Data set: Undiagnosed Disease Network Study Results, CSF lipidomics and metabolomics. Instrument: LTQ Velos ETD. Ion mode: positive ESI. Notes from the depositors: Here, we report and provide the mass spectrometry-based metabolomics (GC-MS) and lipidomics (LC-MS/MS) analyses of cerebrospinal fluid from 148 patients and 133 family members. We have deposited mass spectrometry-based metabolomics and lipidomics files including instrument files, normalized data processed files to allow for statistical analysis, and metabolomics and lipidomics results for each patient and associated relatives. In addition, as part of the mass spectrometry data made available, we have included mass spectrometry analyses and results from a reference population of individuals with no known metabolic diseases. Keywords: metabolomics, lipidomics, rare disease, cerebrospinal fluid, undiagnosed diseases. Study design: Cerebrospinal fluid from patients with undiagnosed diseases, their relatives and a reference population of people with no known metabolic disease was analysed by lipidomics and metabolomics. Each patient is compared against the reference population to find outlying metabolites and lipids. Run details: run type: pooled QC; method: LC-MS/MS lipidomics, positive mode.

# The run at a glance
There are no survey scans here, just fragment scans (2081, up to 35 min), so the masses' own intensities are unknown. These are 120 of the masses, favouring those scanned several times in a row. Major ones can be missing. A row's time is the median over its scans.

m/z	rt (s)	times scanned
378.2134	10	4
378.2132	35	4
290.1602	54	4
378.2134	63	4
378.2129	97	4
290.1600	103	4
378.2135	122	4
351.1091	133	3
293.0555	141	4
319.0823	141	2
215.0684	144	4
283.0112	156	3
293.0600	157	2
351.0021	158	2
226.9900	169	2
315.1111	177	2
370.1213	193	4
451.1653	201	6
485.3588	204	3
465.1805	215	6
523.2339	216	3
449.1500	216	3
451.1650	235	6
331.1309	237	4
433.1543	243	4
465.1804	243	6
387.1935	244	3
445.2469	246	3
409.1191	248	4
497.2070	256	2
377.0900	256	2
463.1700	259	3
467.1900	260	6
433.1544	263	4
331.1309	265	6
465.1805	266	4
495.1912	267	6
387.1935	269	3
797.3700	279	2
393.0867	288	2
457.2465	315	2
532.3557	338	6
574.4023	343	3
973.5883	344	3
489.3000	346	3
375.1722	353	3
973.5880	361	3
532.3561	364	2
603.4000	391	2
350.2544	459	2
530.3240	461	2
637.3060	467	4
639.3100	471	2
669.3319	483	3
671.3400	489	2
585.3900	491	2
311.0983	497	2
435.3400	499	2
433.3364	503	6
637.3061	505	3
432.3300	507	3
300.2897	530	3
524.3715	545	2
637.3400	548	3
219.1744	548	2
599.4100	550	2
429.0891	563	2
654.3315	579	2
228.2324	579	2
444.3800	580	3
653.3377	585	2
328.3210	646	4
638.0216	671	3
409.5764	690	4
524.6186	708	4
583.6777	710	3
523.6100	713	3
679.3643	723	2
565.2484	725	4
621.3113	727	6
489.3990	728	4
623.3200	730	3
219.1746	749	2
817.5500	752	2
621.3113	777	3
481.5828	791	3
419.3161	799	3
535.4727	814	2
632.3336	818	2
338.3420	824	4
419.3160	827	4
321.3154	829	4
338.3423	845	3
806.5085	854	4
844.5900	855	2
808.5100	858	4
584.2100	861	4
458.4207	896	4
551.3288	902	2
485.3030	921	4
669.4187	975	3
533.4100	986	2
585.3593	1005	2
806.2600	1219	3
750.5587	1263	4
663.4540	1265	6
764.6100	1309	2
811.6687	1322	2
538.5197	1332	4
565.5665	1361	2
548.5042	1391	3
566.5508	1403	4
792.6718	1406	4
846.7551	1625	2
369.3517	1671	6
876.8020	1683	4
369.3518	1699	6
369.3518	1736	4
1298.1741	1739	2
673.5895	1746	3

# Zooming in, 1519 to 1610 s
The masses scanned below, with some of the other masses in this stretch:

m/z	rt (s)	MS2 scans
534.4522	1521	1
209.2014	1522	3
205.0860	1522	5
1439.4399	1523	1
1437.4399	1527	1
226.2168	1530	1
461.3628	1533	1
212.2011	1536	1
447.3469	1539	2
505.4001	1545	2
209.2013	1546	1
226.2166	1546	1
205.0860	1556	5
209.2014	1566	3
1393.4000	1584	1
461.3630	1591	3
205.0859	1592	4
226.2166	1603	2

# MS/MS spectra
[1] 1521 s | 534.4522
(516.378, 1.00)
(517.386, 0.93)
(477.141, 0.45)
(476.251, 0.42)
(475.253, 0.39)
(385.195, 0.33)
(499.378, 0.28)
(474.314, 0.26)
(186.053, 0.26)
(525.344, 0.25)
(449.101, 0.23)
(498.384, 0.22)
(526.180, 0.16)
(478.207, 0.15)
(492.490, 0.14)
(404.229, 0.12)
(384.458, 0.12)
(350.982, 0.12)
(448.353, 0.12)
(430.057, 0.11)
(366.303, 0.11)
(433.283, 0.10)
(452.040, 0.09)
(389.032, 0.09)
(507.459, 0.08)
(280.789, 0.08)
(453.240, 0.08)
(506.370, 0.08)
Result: Best ion formula, uncertain: C33H60NO4+. This scan alone may not settle the call.

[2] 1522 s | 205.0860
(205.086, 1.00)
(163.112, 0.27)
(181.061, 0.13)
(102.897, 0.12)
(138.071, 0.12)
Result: Best ion formula, uncertain: C12H13O3+.

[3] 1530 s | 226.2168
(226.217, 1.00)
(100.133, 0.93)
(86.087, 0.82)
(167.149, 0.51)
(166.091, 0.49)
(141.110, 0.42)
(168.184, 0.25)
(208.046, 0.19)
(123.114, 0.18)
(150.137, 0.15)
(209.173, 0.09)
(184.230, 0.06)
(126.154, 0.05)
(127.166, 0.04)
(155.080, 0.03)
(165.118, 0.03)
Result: Best ion formula, uncertain: C14H28NO+. This scan alone may not settle the call. Much of the strong signal is not assigned to this ion.

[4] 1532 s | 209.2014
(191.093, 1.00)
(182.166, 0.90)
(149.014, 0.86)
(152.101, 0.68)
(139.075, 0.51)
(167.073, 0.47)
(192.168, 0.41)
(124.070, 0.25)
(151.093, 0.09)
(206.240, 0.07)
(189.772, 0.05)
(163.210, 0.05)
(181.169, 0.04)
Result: The ion is C13H25N2+. This scan alone may not settle the call. Much of the strong signal is not assigned to this ion.

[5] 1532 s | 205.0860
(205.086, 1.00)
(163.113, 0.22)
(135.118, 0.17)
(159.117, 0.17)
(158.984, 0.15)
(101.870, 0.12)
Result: Best ion formula, uncertain: C12H13O3+.

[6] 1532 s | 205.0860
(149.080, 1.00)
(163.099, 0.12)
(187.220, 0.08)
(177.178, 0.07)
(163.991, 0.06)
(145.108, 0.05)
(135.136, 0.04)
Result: Best ion formula, uncertain: C12H13O3+. This scan alone may not settle the call. Much of the strong signal is not assigned to this ion.

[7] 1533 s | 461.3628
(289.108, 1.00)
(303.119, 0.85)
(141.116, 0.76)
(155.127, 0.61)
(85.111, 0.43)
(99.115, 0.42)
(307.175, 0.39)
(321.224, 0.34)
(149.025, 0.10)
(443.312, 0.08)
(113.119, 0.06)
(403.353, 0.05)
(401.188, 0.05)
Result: The ion is C29H49O4+. This scan alone may not settle the call. Much of the strong signal is not assigned to this ion.

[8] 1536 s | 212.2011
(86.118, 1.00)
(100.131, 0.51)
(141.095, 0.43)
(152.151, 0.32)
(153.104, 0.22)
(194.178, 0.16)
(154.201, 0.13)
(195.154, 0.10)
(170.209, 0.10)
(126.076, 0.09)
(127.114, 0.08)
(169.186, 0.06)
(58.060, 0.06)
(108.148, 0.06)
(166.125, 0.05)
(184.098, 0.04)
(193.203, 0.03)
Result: Best ion formula, uncertain: C13H26NO+. Much of the strong signal is not assigned to this ion.

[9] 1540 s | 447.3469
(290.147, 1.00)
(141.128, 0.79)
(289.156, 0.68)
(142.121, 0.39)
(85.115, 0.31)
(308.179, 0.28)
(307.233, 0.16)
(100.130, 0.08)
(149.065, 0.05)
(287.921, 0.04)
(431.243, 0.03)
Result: Best ion formula, uncertain: C28H47O4+. Much of the strong signal is not assigned to this ion.

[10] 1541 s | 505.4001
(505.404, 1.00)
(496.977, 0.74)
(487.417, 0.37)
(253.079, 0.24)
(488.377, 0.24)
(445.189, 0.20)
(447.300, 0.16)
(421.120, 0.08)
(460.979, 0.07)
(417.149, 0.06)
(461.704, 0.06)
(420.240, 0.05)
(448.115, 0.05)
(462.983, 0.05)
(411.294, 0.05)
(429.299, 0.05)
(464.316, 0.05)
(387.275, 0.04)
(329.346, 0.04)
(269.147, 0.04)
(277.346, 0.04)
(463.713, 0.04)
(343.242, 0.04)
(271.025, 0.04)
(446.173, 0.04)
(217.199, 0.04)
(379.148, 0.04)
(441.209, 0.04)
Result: Best ion formula, uncertain: C30H53N2O4+. This scan alone may not settle the call.

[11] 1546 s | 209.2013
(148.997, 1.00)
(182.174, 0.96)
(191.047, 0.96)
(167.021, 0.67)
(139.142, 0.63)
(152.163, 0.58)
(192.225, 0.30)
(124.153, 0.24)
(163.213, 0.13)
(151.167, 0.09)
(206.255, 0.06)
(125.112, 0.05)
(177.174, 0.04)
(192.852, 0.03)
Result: The ion is C13H25N2+. This scan alone may not settle the call. Much of the strong signal is not assigned to this ion.

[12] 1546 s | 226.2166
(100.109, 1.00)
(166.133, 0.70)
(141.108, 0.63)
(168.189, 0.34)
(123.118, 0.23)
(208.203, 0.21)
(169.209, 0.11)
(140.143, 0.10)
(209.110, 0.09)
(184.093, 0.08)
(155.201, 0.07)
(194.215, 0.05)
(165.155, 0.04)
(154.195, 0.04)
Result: Best ion formula, uncertain: C14H28NO+. This scan alone may not settle the call. Much of the strong signal is not assigned to this ion.

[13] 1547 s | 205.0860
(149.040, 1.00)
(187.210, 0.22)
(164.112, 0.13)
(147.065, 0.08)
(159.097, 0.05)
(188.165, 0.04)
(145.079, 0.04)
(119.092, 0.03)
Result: Best ion formula, uncertain: C12H13O3+.

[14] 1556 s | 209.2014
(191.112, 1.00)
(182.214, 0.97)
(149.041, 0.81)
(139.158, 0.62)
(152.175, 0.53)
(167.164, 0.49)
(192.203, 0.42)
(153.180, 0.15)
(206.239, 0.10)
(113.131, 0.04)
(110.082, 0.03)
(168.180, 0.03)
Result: The ion is C13H25N2+. This scan alone may not settle the call. Much of the strong signal is not assigned to this ion.

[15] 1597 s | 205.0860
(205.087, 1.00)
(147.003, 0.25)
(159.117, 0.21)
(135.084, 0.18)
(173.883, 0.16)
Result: Best ion formula, uncertain: C12H13O3+. This scan alone may not settle the call.

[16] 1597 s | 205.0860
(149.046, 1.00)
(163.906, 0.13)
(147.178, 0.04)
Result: Best ion formula, uncertain: C12H13O3+. This scan alone may not settle the call. Much of the strong signal is not assigned to this ion.

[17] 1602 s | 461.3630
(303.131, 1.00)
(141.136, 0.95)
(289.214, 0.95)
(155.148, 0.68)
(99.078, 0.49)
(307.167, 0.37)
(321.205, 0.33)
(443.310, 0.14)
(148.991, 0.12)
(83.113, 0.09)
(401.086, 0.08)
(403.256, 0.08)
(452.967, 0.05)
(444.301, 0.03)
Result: Best ion formula, uncertain: C29H49O4+. This scan alone may not settle the call. Much of the strong signal is not assigned to this ion.

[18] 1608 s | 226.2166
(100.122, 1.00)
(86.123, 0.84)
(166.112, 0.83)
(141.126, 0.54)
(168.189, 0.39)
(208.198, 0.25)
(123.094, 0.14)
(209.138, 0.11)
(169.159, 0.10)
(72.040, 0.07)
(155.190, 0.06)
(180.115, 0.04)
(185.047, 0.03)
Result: Best ion formula, uncertain: C14H28NO+. This scan alone may not settle the call. Much of the strong signal is not assigned to this ion.

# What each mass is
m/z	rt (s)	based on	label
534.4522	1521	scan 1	tentatively C33H60NO4+
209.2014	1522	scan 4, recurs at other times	probably C13H25N2+ (the spectrum may be mixed) (perhaps background, or a peak's tail)
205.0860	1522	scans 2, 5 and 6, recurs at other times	tentatively C12H13O3+ (perhaps background, or a peak's tail)
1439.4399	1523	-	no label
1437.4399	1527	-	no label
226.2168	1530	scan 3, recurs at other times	tentatively C14H28NO+ (the spectrum may be mixed) (perhaps background, or a peak's tail)
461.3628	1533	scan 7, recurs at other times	probably C29H49O4+ (the spectrum may be mixed) (perhaps background, or a peak's tail)
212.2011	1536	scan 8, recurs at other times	tentatively C13H26NO+ (the spectrum may be mixed) (perhaps background, or a peak's tail)
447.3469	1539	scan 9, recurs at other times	tentatively C28H47O4+ (the spectrum may be mixed) (perhaps background, or a peak's tail)
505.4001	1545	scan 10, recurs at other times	tentatively C30H53N2O4+ (perhaps background, or a peak's tail)
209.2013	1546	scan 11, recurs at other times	probably C13H25N2+ (the spectrum may be mixed) (perhaps background, or a peak's tail)
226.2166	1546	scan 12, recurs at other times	tentatively C14H28NO+ (the spectrum may be mixed) (perhaps background, or a peak's tail)
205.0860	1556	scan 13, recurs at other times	tentatively C12H13O3+ (perhaps background, or a peak's tail)
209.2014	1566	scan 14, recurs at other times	probably C13H25N2+ (the spectrum may be mixed) (perhaps background, or a peak's tail)
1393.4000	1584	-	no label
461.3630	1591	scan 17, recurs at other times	tentatively C29H49O4+ (the spectrum may be mixed) (perhaps background, or a peak's tail)
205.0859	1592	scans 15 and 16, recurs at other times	tentatively C12H13O3+ (perhaps background, or a peak's tail)
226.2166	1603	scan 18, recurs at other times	tentatively C14H28NO+ (the spectrum may be mixed) (perhaps background, or a peak's tail)